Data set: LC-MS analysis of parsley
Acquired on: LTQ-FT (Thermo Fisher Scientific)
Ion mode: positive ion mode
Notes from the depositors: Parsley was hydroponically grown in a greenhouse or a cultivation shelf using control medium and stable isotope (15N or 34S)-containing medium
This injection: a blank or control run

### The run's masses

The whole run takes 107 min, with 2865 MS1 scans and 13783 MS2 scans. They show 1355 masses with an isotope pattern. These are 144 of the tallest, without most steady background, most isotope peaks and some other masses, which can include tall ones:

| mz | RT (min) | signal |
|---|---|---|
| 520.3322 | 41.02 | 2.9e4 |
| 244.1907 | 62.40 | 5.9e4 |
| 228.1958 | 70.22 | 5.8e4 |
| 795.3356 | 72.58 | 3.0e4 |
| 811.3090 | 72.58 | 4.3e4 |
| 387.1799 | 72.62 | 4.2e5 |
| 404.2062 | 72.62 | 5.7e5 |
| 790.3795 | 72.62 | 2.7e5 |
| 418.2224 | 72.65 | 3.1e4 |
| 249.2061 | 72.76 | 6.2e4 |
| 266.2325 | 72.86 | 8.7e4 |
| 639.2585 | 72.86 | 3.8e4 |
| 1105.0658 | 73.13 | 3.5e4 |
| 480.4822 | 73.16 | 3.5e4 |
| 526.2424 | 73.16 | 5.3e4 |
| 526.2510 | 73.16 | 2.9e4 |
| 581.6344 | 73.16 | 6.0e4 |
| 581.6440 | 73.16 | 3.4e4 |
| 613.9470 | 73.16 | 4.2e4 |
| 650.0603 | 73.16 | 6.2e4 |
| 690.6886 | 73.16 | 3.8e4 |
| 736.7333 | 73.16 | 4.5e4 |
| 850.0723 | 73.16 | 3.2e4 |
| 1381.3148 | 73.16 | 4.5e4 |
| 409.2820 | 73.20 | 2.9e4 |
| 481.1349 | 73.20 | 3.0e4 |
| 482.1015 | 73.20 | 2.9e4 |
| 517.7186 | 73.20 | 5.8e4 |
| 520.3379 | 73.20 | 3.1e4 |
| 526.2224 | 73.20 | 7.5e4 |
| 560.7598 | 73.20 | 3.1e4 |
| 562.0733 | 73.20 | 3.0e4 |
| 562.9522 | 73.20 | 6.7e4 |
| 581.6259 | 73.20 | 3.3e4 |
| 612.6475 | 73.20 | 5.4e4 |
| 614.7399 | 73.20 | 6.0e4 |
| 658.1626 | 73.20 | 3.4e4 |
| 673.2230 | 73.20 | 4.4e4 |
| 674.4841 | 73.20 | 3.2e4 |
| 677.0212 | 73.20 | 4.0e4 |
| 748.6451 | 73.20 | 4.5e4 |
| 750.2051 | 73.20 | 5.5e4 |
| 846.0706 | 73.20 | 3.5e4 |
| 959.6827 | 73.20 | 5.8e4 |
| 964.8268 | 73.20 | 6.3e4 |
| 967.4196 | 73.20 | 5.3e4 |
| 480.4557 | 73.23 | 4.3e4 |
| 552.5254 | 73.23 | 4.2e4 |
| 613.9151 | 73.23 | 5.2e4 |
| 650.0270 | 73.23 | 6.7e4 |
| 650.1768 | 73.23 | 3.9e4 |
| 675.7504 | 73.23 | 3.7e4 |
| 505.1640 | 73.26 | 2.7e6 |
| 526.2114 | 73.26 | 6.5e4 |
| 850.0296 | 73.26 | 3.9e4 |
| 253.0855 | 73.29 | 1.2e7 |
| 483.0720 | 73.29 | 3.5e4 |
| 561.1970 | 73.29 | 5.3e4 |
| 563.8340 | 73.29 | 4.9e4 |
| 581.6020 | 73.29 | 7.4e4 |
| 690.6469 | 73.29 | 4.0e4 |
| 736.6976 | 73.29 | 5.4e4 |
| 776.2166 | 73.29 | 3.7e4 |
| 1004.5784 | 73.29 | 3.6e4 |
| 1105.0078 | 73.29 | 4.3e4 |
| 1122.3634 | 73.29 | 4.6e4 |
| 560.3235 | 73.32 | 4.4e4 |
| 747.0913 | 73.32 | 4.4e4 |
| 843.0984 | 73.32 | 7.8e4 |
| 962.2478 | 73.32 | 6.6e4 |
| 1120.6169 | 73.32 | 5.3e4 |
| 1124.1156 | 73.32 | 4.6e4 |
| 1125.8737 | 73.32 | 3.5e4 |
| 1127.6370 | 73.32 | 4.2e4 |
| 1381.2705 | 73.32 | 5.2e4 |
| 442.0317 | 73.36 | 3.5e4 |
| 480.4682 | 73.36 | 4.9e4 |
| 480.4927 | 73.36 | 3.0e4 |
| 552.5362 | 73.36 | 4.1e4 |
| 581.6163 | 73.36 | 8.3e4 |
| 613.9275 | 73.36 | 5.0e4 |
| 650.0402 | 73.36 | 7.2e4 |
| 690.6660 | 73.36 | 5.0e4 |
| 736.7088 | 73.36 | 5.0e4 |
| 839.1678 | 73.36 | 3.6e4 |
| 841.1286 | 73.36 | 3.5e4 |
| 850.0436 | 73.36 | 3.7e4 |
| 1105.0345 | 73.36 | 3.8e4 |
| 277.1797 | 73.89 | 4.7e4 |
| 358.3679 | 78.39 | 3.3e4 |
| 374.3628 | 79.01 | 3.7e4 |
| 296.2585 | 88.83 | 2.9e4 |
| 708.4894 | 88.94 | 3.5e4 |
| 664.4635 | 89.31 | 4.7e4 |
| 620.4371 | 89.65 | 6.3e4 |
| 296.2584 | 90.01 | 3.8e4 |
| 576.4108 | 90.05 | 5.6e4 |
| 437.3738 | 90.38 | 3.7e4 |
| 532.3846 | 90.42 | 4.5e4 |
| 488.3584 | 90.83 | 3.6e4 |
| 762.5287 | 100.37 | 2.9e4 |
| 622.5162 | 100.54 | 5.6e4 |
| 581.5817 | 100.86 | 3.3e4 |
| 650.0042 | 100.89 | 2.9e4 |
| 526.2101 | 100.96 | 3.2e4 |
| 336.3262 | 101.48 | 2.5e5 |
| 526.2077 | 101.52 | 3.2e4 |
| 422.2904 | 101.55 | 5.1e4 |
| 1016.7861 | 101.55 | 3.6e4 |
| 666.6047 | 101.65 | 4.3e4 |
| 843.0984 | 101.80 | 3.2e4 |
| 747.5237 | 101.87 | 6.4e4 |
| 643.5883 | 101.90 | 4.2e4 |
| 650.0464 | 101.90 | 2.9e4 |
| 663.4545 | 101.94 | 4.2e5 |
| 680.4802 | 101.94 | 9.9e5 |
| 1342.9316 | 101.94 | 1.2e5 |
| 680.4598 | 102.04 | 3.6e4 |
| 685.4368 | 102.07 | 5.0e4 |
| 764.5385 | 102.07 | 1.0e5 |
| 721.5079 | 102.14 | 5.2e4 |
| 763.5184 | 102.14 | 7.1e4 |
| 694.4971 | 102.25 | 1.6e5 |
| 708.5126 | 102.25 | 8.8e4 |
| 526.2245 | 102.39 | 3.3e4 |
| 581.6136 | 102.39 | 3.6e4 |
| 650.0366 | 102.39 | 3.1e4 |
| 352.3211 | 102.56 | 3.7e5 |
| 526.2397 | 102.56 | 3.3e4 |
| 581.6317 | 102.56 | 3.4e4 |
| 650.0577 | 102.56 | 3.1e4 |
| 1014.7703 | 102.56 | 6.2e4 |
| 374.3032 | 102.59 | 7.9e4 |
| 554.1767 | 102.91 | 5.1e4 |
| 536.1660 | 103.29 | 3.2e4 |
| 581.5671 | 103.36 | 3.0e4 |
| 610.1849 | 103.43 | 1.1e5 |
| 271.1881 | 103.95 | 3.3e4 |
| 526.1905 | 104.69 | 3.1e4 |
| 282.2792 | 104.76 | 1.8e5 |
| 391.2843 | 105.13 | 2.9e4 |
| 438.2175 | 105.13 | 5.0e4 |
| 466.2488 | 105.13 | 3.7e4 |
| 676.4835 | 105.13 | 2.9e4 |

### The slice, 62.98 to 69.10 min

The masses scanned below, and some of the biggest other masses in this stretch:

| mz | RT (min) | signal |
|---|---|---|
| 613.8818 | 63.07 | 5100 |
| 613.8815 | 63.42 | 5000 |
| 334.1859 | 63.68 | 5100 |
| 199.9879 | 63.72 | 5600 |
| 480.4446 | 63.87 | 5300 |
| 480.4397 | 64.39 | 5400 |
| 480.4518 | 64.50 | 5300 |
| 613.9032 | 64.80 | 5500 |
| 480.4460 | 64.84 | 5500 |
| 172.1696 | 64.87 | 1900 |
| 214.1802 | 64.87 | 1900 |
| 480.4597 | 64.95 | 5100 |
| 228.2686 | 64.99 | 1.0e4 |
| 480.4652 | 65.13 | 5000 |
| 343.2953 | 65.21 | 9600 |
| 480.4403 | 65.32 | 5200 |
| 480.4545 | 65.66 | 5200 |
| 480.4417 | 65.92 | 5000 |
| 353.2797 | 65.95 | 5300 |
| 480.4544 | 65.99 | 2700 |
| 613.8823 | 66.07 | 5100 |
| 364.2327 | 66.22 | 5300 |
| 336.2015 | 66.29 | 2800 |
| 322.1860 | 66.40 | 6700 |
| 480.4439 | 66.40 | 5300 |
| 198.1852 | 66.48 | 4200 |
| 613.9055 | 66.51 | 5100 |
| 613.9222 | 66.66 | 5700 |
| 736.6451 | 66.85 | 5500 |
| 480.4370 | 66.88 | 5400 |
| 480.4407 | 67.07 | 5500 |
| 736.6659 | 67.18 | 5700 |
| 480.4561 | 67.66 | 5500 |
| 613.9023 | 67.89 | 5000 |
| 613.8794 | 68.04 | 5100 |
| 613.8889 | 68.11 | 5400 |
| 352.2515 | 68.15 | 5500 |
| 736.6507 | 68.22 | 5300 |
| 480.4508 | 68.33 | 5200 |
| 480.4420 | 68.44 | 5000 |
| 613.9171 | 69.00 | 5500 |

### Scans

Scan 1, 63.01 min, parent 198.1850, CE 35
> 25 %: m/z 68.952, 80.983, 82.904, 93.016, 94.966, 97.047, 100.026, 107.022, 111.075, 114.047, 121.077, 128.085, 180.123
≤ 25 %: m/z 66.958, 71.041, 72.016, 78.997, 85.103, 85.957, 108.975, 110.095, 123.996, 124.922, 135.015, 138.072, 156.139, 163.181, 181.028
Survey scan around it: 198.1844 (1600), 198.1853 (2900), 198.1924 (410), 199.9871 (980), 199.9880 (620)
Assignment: Losses from the precursor: C3H6 to 156.139. Ion formula probably C12H24NO+. Some main peaks are unassigned, so the spectrum may be mixed.

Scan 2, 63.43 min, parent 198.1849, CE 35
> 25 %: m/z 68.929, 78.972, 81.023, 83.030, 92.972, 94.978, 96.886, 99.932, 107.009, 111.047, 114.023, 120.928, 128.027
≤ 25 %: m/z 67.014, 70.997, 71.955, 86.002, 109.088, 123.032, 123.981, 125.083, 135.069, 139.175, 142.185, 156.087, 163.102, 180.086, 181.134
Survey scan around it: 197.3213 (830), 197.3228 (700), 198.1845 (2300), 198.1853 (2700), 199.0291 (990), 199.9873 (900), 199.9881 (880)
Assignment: Ion formula probably C12H24NO+. Some main peaks are unassigned, so the spectrum may be mixed.

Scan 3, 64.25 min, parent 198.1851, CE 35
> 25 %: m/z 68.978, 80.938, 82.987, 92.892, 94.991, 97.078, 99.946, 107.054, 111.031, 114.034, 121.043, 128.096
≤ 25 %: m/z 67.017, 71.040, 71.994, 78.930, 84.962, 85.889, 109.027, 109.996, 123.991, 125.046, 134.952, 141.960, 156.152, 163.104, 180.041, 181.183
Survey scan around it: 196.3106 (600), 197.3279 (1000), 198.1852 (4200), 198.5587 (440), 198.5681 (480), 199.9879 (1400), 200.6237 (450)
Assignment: Ion formula probably C12H24NO+. Some main peaks are unassigned, so the spectrum may be mixed.

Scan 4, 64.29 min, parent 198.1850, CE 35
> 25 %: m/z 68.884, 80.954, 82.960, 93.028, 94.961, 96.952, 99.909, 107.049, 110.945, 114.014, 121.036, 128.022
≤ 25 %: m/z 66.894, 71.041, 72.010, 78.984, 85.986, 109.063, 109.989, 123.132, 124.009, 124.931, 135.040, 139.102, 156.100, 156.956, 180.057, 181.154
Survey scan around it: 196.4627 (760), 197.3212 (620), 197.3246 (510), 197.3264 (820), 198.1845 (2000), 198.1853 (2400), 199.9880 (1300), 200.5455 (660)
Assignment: Ion formula probably C12H24NO+. Some main peaks are unassigned, so the spectrum may be mixed.

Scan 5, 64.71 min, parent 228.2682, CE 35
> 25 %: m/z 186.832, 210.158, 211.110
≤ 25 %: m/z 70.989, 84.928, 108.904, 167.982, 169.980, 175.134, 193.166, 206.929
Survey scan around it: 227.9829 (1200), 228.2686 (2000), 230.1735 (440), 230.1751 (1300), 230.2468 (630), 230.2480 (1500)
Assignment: Ion formula probably C15H34N+. A better scan would help confirm this. Some main peaks are unassigned, so the spectrum may be mixed.

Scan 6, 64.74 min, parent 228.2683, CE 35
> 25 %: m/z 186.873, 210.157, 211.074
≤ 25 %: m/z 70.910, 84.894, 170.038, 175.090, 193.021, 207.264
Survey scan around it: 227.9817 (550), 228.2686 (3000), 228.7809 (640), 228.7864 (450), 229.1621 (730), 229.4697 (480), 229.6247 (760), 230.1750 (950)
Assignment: Ion formula probably C15H34N+. Some main peaks are unassigned, so the spectrum may be mixed.

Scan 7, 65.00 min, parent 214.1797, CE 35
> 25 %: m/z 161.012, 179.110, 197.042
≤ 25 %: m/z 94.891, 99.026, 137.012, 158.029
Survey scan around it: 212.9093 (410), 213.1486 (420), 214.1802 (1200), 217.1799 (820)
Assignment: Ion formula probably C12H24NO2+. A better scan would help confirm this. Some main peaks are unassigned, so the spectrum may be mixed.

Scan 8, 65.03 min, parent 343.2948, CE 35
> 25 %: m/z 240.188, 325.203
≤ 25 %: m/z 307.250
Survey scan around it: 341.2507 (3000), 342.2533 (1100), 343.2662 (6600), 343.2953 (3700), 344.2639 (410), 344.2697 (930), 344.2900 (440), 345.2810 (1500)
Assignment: Ion formula probably C19H39N2O3+. A better scan would help confirm this. Some main peaks are unassigned, so the spectrum may be mixed. The spectrum may be mixed.

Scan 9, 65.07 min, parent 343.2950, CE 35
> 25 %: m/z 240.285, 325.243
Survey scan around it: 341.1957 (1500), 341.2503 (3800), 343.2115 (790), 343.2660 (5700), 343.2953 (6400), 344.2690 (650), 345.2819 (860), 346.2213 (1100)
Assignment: Ion formula probably C19H39N2O3+. A better scan would help confirm this. Some main peaks are unassigned, so the spectrum may be mixed. The spectrum may be mixed.

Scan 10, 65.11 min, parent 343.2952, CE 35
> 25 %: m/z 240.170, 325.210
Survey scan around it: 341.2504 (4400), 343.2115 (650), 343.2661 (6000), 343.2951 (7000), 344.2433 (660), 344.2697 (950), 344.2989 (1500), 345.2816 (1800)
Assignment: Ion formula probably C19H39N2O3+. A better scan would help confirm this. The spectrum may be mixed.

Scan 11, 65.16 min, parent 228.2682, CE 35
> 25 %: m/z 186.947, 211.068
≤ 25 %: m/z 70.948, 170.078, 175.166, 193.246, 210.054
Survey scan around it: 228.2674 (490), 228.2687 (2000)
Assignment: Ion formula probably C15H34N+. Some main peaks are unassigned, so the spectrum may be mixed.

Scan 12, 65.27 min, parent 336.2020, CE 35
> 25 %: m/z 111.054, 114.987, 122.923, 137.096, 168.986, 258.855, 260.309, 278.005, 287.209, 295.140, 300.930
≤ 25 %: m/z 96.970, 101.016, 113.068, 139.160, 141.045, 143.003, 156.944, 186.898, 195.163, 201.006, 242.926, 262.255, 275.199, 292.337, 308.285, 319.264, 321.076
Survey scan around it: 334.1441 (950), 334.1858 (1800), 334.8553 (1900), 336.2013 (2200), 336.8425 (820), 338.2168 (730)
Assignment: Not annotated.

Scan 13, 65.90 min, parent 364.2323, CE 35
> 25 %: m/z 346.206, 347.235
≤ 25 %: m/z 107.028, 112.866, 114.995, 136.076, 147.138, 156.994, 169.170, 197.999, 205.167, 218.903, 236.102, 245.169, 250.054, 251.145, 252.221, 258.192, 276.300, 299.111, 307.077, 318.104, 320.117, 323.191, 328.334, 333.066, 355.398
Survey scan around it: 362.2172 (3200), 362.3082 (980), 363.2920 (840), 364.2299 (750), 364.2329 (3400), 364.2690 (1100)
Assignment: No annotation.

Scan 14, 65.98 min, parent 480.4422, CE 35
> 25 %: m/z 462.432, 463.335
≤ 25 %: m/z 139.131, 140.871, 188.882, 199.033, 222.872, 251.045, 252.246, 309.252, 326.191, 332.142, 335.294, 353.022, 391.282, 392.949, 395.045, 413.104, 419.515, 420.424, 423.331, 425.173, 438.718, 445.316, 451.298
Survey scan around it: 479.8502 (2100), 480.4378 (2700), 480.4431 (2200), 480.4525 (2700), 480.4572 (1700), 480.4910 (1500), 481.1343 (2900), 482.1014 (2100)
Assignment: Losses from the precursor: H2O to 462.432. Formula candidates: C30H58NO3+, score 0.50. The spectrum may be mixed.

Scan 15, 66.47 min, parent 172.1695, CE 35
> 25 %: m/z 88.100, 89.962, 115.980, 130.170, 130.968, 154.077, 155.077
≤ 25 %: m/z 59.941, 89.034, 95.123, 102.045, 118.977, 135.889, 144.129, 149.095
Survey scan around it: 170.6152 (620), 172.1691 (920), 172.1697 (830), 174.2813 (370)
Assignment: Ion formula probably C10H22NO+. Some main peaks are unassigned, so the spectrum may be mixed.

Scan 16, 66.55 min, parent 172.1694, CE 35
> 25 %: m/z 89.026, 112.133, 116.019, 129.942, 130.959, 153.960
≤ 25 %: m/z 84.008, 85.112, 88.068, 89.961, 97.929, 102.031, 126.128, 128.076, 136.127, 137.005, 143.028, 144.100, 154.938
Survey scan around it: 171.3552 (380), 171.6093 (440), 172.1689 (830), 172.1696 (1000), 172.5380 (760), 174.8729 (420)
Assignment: Ion formula probably C10H22NO+. A better scan would help confirm this. Some main peaks are unassigned, so the spectrum may be mixed. The spectrum may be mixed.

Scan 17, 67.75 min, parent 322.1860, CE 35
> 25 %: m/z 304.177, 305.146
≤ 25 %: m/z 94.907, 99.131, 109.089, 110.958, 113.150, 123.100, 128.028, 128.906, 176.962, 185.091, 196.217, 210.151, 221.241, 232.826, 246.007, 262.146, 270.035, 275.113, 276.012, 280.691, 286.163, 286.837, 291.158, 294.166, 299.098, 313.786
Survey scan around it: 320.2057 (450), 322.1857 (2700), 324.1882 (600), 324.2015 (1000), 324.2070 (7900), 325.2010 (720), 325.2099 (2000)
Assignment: Not annotated.

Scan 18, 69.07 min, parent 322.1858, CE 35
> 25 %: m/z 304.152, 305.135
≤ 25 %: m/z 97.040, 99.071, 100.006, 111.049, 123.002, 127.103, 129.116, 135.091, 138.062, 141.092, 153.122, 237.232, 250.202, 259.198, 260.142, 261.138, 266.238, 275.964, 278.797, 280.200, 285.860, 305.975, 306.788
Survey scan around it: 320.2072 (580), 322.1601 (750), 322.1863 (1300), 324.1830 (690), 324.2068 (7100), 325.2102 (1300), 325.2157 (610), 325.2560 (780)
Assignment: Not annotated.

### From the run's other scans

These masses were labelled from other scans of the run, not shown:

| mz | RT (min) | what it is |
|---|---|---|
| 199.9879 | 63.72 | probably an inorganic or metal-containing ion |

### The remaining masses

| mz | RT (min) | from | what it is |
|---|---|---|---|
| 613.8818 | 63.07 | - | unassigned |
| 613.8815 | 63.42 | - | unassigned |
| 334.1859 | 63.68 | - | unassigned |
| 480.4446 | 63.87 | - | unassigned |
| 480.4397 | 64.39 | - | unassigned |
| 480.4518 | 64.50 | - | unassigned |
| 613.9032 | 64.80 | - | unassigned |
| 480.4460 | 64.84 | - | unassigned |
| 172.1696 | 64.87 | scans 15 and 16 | tentatively C10H22NO+ (the spectrum may be mixed) |
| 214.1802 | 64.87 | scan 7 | tentatively C12H24NO2+ (the spectrum may be mixed) |
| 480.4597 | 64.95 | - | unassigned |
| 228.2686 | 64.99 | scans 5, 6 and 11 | tentatively C15H34N+ (the spectrum may be mixed) |
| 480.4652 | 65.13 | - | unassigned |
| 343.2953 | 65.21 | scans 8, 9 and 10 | tentatively C19H39N2O3+ (the spectrum may be mixed) |
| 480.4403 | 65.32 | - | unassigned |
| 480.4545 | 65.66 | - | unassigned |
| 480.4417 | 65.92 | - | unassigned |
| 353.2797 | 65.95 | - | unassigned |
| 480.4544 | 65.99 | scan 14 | unassigned |
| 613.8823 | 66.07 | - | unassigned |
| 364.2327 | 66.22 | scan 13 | unassigned |
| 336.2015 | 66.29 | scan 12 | unassigned |
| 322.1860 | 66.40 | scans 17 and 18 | unassigned |
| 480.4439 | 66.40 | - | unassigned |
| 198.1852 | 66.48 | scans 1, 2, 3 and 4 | tentatively C12H24NO+ (the spectrum may be mixed) |
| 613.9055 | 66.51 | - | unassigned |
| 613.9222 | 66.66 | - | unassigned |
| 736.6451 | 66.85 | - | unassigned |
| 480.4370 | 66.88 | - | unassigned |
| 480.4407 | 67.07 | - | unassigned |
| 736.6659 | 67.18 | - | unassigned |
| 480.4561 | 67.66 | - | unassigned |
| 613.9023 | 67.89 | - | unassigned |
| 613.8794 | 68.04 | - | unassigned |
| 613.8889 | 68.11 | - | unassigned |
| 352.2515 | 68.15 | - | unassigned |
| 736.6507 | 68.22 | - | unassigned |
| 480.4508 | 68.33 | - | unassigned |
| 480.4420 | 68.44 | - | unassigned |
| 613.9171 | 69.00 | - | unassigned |